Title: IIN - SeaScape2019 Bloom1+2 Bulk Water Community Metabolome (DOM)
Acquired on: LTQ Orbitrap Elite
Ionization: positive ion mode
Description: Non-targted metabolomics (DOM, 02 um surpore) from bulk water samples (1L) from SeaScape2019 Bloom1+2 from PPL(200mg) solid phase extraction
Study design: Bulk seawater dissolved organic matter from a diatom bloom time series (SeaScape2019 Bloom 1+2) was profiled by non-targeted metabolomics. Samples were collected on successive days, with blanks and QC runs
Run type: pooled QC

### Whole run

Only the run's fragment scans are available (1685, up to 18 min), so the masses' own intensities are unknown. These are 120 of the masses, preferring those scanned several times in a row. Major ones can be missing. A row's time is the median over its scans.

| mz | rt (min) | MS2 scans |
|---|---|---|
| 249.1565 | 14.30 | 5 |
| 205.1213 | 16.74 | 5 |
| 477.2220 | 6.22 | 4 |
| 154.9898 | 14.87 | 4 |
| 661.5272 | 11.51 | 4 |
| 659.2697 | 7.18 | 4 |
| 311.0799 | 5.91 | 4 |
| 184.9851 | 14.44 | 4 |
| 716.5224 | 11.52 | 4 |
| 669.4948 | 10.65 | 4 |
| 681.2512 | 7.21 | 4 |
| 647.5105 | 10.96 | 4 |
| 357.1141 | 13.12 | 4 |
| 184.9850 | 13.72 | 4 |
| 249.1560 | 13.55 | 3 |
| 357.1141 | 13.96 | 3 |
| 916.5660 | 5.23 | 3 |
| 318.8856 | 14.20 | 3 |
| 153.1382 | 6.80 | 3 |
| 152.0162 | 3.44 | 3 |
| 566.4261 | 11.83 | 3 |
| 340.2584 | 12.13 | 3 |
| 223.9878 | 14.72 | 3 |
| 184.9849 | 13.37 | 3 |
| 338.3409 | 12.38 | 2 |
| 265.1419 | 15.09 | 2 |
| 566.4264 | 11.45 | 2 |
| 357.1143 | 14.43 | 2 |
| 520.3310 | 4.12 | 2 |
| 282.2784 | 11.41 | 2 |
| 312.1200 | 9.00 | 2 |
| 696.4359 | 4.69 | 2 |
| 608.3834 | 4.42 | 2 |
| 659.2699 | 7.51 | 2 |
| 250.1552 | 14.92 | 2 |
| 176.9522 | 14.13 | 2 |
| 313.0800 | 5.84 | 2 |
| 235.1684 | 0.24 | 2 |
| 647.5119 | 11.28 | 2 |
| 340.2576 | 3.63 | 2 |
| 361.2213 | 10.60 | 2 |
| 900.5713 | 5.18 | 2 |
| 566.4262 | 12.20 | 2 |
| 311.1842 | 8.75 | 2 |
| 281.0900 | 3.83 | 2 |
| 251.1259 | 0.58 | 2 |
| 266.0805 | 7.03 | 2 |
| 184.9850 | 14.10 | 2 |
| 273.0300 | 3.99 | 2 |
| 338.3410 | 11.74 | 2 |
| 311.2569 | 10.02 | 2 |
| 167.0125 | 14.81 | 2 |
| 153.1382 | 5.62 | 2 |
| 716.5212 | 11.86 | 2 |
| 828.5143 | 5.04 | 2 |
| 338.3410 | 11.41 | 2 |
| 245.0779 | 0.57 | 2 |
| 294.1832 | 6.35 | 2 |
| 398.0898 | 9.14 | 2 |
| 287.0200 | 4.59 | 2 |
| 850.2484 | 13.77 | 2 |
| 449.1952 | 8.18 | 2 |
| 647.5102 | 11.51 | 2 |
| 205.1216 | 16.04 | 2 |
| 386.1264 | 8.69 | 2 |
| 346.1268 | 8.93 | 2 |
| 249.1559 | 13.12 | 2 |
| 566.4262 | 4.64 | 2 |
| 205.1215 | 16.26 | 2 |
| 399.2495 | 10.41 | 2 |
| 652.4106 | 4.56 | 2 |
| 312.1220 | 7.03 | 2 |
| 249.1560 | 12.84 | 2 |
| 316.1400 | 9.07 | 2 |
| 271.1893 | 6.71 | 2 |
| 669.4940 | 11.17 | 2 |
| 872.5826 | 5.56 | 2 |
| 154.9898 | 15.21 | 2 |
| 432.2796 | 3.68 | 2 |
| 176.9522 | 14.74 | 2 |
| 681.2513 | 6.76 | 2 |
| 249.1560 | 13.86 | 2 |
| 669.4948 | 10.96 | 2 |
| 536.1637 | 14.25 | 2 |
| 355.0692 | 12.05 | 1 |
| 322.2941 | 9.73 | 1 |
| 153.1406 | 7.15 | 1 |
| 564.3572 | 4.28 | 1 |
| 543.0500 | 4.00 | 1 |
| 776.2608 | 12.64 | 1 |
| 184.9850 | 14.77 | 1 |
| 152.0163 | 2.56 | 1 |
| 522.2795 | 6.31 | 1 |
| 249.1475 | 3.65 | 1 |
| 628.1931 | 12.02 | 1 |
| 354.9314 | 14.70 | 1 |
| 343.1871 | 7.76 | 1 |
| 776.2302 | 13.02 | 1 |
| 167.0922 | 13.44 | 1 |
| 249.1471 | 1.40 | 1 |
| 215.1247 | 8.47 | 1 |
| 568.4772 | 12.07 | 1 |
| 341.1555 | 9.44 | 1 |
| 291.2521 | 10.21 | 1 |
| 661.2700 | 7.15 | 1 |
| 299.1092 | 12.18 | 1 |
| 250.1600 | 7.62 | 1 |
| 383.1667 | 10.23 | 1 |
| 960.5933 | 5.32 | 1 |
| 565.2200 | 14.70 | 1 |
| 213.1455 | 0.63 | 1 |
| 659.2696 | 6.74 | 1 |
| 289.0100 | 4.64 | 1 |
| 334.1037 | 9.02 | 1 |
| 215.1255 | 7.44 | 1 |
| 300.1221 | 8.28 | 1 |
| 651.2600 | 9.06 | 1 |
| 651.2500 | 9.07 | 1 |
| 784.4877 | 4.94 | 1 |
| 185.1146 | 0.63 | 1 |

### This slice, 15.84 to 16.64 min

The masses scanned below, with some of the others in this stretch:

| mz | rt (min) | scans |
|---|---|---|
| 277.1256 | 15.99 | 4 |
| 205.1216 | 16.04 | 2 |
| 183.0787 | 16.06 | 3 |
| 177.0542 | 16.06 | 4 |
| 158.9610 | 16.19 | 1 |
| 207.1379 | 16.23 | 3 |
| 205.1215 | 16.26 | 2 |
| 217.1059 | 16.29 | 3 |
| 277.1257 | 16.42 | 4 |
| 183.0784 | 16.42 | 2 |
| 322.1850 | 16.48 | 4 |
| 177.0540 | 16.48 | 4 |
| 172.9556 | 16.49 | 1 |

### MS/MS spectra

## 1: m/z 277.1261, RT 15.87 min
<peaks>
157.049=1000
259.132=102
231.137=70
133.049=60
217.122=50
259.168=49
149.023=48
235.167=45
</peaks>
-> [M+H]+ of C12H20O7; probably Triethyl citrate, CCOC(=O)CC(O)(CC(=O)OCC)C(=O)OCC or a near isomer. (p = 0.78).
Ranked candidates for C12H20O7 [M+H]+: 0.30 Triethyl citrate, CCOC(=O)CC(O)(CC(=O)OCC)C(=O)OCC; 0.03 diethyl 3-hydroxy-3-(2-methoxyacetyl)pentanedioate, CCOC(=O)CC(O)(CC(=O)OCC)C(=O)COC; 0.67 something else
Annotated peaks: 133.049: C5H9O4+; 149.023: C8H5O3+; 157.049: C7H9O4+

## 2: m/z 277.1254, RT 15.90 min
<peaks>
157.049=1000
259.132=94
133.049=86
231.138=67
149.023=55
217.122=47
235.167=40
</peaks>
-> [M+H]+ of C12H20O7; probably Triethyl citrate, CCOC(=O)CC(O)(CC(=O)OCC)C(=O)OCC or a near isomer. (p = 0.78).
Ranked candidates for C12H20O7 [M+H]+: 0.30 Triethyl citrate, CCOC(=O)CC(O)(CC(=O)OCC)C(=O)OCC; 0.03 diethyl 3-hydroxy-3-(2-methoxyacetyl)pentanedioate, CCOC(=O)CC(O)(CC(=O)OCC)C(=O)COC; 0.67 something else
Annotated peaks: 133.049: C5H9O4+; 149.023: C8H5O3+; 157.049: C7H9O4+

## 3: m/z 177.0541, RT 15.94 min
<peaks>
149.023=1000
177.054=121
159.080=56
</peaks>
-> Best ion formula, uncertain: C10H9O3+. (p = 0.57).
Ranked candidates for C10H10O4 [M+H-H2O]+: 0.12 Monoethyl phthalate, CCOC(=O)c1ccccc1C(=O)O; 0.88 something else
Annotated peaks: 149.023: C8H5O3+ (loss of C2H4); 177.054: C10H9O3+ (precursor)

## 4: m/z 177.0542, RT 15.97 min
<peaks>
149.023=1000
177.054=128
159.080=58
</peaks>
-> Best ion formula, uncertain: C10H9O3+. (p = 0.57).
Ranked candidates for C10H10O4 [M+H-H2O]+: 0.12 Monoethyl phthalate, CCOC(=O)c1ccccc1C(=O)O; 0.88 something else
Annotated peaks: 149.023: C8H5O3+ (loss of C2H4); 177.054: C10H9O3+ (precursor)

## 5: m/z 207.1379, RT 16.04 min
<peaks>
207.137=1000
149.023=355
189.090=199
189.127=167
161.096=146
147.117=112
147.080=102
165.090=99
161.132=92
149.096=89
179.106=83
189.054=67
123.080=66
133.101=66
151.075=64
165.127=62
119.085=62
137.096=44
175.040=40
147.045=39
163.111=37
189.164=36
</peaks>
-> Ion formula C13H19O2+; adduct and structure open. (p = 1.00).
Annotated peaks: 119.085: C9H11+ (loss of C4H8O2); 123.080: C8H11O+ (loss of C5H8O); 133.101: C10H13+ (loss of C3H6O2); 137.096: C9H13O+ (loss of C4H6O); 147.080: C10H11O+ (loss of C3H8O); 147.117: C11H15+ (loss of C2H4O2); 149.096: C10H13O+ (loss of C3H6O); 151.075: C9H11O2+ (loss of C4H8); 161.096: C11H13O+ (loss of C2H6O); 161.132: C12H17+ (loss of CH2O2); 163.111: C11H15O+ (loss of C2H4O); 165.090: C10H13O2+ (loss of C3H6); 165.127: C11H17O+ (loss of C2H2O); 179.106: C11H15O2+ (loss of C2H4); 189.127: C13H17O+ (loss of H2O); 207.137: C13H19O2+ (precursor)

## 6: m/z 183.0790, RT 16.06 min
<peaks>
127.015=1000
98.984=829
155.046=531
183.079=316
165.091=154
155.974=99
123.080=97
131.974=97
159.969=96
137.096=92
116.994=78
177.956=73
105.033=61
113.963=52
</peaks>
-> Best ion formula, uncertain: C13H11O+. The call may need more than this one scan. Some main peaks are unassigned, so the spectrum may be mixed.

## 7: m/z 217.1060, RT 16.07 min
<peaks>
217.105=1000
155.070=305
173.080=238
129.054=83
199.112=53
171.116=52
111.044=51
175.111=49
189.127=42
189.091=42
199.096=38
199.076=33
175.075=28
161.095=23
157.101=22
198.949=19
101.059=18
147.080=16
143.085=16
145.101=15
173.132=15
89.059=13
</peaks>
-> Best ion formula, uncertain: C9H14N4NaO+.

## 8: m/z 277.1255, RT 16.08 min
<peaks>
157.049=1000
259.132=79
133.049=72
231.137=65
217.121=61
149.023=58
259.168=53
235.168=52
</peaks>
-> [M+H]+ of C12H20O7; probably Triethyl citrate, CCOC(=O)CC(O)(CC(=O)OCC)C(=O)OCC or a near isomer. (p = 0.78).
Ranked candidates for C12H20O7 [M+H]+: 0.30 Triethyl citrate, CCOC(=O)CC(O)(CC(=O)OCC)C(=O)OCC; 0.03 diethyl 3-hydroxy-3-(2-methoxyacetyl)pentanedioate, CCOC(=O)CC(O)(CC(=O)OCC)C(=O)COC; 0.67 something else
Annotated peaks: 133.049: C5H9O4+; 149.023: C8H5O3+; 157.049: C7H9O4+

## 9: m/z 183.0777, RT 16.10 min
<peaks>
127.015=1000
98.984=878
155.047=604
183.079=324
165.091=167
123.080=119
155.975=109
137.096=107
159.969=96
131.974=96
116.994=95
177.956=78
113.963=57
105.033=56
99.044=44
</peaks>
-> [M+H]+ of C6H15O4P; best candidate, uncertain: Triethyl phosphate, CCOP(=O)(OCC)OCC. The call may need more than this one scan. (p = 0.59).
Ranked candidates for C6H15O4P [M+H]+: 0.59 Triethyl phosphate, CCOP(=O)(OCC)OCC; 0.41 something else
Annotated peaks: 98.984: H4O4P+ (loss of C6H12); 127.015: C2H8O4P+ (loss of C4H8); 155.047: C4H12O4P+ (loss of C2H4); 183.079: C6H16O4P+ (precursor)

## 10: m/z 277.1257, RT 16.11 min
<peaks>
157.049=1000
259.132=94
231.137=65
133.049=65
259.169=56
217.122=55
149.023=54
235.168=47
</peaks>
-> [M+H]+ of C12H20O7; probably Triethyl citrate, CCOC(=O)CC(O)(CC(=O)OCC)C(=O)OCC or a near isomer. (p = 0.78).
Ranked candidates for C12H20O7 [M+H]+: 0.30 Triethyl citrate, CCOC(=O)CC(O)(CC(=O)OCC)C(=O)OCC; 0.03 diethyl 3-hydroxy-3-(2-methoxyacetyl)pentanedioate, CCOC(=O)CC(O)(CC(=O)OCC)C(=O)COC; 0.67 something else
Annotated peaks: 133.049: C5H9O4+; 149.023: C8H5O3+; 157.049: C7H9O4+

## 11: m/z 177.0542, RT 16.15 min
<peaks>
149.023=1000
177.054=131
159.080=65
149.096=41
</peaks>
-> [M+H-H2O]+ of C10H10O4; probably Monoethyl phthalate, CCOC(=O)c1ccccc1C(=O)O or a near isomer. (p = 0.75).
Ranked candidates for C10H10O4 [M+H-H2O]+: 0.32 Monoethyl phthalate, CCOC(=O)c1ccccc1C(=O)O; 0.68 something else
Annotated peaks: 149.023: C8H5O3+ (loss of C2H4); 177.054: C10H9O3+ (precursor)

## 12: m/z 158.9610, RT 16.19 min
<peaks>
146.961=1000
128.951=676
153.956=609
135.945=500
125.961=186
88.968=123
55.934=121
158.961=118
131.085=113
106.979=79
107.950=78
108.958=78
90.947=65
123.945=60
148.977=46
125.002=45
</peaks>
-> Reads as inorganic or metal-containing ion. (p = 0.80)

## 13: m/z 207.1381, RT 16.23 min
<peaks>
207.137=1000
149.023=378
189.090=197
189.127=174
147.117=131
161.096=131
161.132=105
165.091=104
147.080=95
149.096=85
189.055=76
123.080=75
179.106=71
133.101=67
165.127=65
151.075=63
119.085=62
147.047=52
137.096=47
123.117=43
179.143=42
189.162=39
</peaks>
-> Ion formula C13H19O2+; adduct and structure open. (p = 1.00).
Annotated peaks: 119.085: C9H11+ (loss of C4H8O2); 123.080: C8H11O+ (loss of C5H8O); 123.117: C9H15+ (loss of C4H4O2); 133.101: C10H13+ (loss of C3H6O2); 137.096: C9H13O+ (loss of C4H6O); 147.080: C10H11O+ (loss of C3H8O); 147.117: C11H15+ (loss of C2H4O2); 149.096: C10H13O+ (loss of C3H6O); 151.075: C9H11O2+ (loss of C4H8); 161.096: C11H13O+ (loss of C2H6O); 161.132: C12H17+ (loss of CH2O2); 165.091: C10H13O2+ (loss of C3H6); 165.127: C11H17O+ (loss of C2H2O); 179.106: C11H15O2+ (loss of C2H4); 179.143: C12H19O+ (loss of CO); 189.127: C13H17O+ (loss of H2O); 207.137: C13H19O2+ (precursor)

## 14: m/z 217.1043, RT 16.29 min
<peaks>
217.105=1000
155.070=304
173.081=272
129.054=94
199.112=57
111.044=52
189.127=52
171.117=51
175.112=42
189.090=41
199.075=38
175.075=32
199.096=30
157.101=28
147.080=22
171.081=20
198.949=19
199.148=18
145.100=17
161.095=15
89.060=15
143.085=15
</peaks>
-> Likely formula C10H16O5 ([M+H]+, ion C10H17O5+). (p = 0.76).
Annotated peaks: 89.060: C4H9O2+; 111.044: C6H7O2+; 129.054: C6H9O3+ (loss of C4H8O2); 155.070: C8H11O3+ (loss of C2H6O2); 173.081: C8H13O4+ (loss of C2H4O); 199.096: C10H15O4+ (loss of H2O); 217.105: C10H17O5+ (precursor)

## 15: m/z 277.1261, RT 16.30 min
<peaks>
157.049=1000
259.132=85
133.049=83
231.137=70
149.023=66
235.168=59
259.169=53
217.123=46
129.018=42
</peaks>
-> [M+H]+ of C12H20O7; probably Triethyl citrate, CCOC(=O)CC(O)(CC(=O)OCC)C(=O)OCC or a near isomer. (p = 0.78).
Ranked candidates for C12H20O7 [M+H]+: 0.30 Triethyl citrate, CCOC(=O)CC(O)(CC(=O)OCC)C(=O)OCC; 0.03 diethyl 3-hydroxy-3-(2-methoxyacetyl)pentanedioate, CCOC(=O)CC(O)(CC(=O)OCC)C(=O)COC; 0.67 something else
Annotated peaks: 129.018: C5H5O4+; 133.049: C5H9O4+; 149.023: C8H5O3+; 157.049: C7H9O4+

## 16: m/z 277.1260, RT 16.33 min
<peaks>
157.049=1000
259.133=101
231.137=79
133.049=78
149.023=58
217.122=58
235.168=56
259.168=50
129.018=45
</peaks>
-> [M+H]+ of C12H20O7; probably Triethyl citrate, CCOC(=O)CC(O)(CC(=O)OCC)C(=O)OCC or a near isomer. (p = 0.78).
Ranked candidates for C12H20O7 [M+H]+: 0.30 Triethyl citrate, CCOC(=O)CC(O)(CC(=O)OCC)C(=O)OCC; 0.03 diethyl 3-hydroxy-3-(2-methoxyacetyl)pentanedioate, CCOC(=O)CC(O)(CC(=O)OCC)C(=O)COC; 0.67 something else
Annotated peaks: 129.018: C5H5O4+; 133.049: C5H9O4+; 149.023: C8H5O3+; 157.049: C7H9O4+

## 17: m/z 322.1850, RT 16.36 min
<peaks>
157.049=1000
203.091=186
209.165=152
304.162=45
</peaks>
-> Best ion formula, uncertain: C14H28NO7+. The call may need more than this one scan. (p = 0.57).
Annotated peaks: 157.049: C7H9O4+; 203.091: C9H15O5+

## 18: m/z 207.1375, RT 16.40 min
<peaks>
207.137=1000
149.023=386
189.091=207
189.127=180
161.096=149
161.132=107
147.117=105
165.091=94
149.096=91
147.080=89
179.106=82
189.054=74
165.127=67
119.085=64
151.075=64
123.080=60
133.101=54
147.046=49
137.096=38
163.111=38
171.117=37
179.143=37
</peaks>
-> Ion formula C13H19O2+; adduct and structure open. (p = 1.00).
Annotated peaks: 119.085: C9H11+ (loss of C4H8O2); 123.080: C8H11O+ (loss of C5H8O); 133.101: C10H13+ (loss of C3H6O2); 137.096: C9H13O+ (loss of C4H6O); 147.080: C10H11O+ (loss of C3H8O); 147.117: C11H15+ (loss of C2H4O2); 149.096: C10H13O+ (loss of C3H6O); 151.075: C9H11O2+ (loss of C4H8); 161.096: C11H13O+ (loss of C2H6O); 161.132: C12H17+ (loss of CH2O2); 163.111: C11H15O+ (loss of C2H4O); 165.091: C10H13O2+ (loss of C3H6); 165.127: C11H17O+ (loss of C2H2O); 171.117: C13H15+ (loss of 2 H2O); 179.106: C11H15O2+ (loss of C2H4); 179.143: C12H19O+ (loss of CO); 189.127: C13H17O+ (loss of H2O); 207.137: C13H19O2+ (precursor)

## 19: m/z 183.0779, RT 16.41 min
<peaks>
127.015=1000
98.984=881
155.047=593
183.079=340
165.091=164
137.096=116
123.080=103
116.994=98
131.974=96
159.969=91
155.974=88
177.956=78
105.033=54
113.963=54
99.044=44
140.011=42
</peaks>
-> Best ion formula, uncertain: C6H16O4P+. The call may need more than this one scan. (p = 0.61).
Ranked candidates for C6H15O4P [M+H]+: 0.53 Triethyl phosphate, CCOP(=O)(OCC)OCC; 0.47 something else
Annotated peaks: 98.984: H4O4P+ (loss of C6H12); 127.015: C2H8O4P+ (loss of C4H8); 155.047: C4H12O4P+ (loss of C2H4); 183.079: C6H16O4P+ (precursor)

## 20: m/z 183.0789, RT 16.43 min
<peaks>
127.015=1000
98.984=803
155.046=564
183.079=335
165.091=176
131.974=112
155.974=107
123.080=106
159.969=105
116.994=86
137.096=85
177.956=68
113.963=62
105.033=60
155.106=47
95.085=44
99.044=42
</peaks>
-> Best ion formula, uncertain: C13H11O+. The call may need more than this one scan. Some main peaks are unassigned, so the spectrum may be mixed.

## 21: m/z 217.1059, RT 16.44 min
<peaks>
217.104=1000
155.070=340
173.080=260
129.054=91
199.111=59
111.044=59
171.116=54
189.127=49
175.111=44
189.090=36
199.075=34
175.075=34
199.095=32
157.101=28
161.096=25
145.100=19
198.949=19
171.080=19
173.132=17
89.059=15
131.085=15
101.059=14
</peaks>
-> Tentative formulas, best first: C10H17O5+, score 0.85. If right, neutral C10H16O5, [M+H]+. Assuming C10H17O5+: peaks explained: 199.095 C10H15O4+, 173.080 C8H13O4+, 155.070 C8H11O3+, 129.054 C6H9O3+, 111.044 C6H7O2+, 101.059 C5H9O2+, 89.059 C4H9O2+. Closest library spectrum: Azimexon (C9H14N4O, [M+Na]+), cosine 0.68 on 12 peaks; too weak to name it.

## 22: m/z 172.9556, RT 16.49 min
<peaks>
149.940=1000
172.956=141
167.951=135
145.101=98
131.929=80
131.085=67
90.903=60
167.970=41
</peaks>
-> Reads as inorganic or metal-containing ion. (p = 0.80)

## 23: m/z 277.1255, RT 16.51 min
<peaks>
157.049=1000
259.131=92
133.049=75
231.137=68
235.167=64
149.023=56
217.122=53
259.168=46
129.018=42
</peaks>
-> [M+H]+ of C12H20O7; probably Triethyl citrate, CCOC(=O)CC(O)(CC(=O)OCC)C(=O)OCC or a near isomer. (p = 0.78).
Ranked candidates for C12H20O7 [M+H]+: 0.30 Triethyl citrate, CCOC(=O)CC(O)(CC(=O)OCC)C(=O)OCC; 0.03 diethyl 3-hydroxy-3-(2-methoxyacetyl)pentanedioate, CCOC(=O)CC(O)(CC(=O)OCC)C(=O)COC; 0.67 something else
Annotated peaks: 129.018: C5H5O4+; 133.049: C5H9O4+; 149.023: C8H5O3+; 157.049: C7H9O4+

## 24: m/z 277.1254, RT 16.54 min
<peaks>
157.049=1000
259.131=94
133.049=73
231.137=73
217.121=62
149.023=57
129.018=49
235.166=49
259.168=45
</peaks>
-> [M+H]+ of C12H20O7; probably Triethyl citrate, CCOC(=O)CC(O)(CC(=O)OCC)C(=O)OCC or a near isomer. (p = 0.78).
Ranked candidates for C12H20O7 [M+H]+: 0.30 Triethyl citrate, CCOC(=O)CC(O)(CC(=O)OCC)C(=O)OCC; 0.03 diethyl 3-hydroxy-3-(2-methoxyacetyl)pentanedioate, CCOC(=O)CC(O)(CC(=O)OCC)C(=O)COC; 0.67 something else
Annotated peaks: 129.018: C5H5O4+; 133.049: C5H9O4+; 149.023: C8H5O3+; 157.049: C7H9O4+

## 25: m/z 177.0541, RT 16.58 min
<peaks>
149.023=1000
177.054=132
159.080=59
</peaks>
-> Best ion formula, uncertain: C10H9O3+. (p = 0.57).
Ranked candidates for C10H10O4 [M+H-H2O]+: 0.12 Monoethyl phthalate, CCOC(=O)c1ccccc1C(=O)O; 0.88 something else
Annotated peaks: 149.023: C8H5O3+ (loss of C2H4); 177.054: C10H9O3+ (precursor)

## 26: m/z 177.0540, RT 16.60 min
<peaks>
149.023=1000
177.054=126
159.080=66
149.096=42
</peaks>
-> [M+H-H2O]+ of C10H10O4; probably Monoethyl phthalate, CCOC(=O)c1ccccc1C(=O)O or a near isomer. (p = 0.75).
Ranked candidates for C10H10O4 [M+H-H2O]+: 0.32 Monoethyl phthalate, CCOC(=O)c1ccccc1C(=O)O; 0.68 something else
Annotated peaks: 149.023: C8H5O3+ (loss of C2H4); 177.054: C10H9O3+ (precursor)

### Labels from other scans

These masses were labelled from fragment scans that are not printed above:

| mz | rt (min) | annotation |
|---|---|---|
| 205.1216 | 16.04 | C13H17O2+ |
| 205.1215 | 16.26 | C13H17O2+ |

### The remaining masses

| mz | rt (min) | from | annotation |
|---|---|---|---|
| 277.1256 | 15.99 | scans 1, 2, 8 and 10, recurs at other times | likely Triethyl citrate or an isomer, C12H20O7 [M+H]+, usually a lab contaminant (perhaps background, or a peak's tail) |
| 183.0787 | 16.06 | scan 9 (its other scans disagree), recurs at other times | tentatively Triethyl phosphate, C6H15O4P [M+H]+, usually a lab contaminant (perhaps background, or a peak's tail) |
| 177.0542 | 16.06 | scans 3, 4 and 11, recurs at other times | likely Monoethyl phthalate or an isomer, C10H10O4 [M+H-H2O]+, usually a lab contaminant (perhaps background, or a peak's tail) |
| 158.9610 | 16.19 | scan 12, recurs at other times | probably an inorganic or metal-containing ion (perhaps background, or a peak's tail) |
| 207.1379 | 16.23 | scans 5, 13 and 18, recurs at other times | C13H19O2+ (perhaps background, or a peak's tail) |
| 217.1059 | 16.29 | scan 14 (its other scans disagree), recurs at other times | probably C10H16O5 [M+H]+ (perhaps background, or a peak's tail) |
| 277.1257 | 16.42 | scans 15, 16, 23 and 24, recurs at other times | likely Triethyl citrate or an isomer, C12H20O7 [M+H]+, usually a lab contaminant (perhaps background, or a peak's tail) |
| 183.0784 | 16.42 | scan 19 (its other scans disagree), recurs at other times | tentatively C6H16O4P+ (perhaps background, or a peak's tail) |
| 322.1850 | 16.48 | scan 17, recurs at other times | tentatively C14H28NO7+ (perhaps background, or a peak's tail) |
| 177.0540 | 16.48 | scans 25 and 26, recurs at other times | likely Monoethyl phthalate or an isomer, C10H10O4 [M+H-H2O]+, usually a lab contaminant (perhaps background, or a peak's tail) |
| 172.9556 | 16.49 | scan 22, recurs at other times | probably an inorganic or metal-containing ion (perhaps background, or a peak's tail) |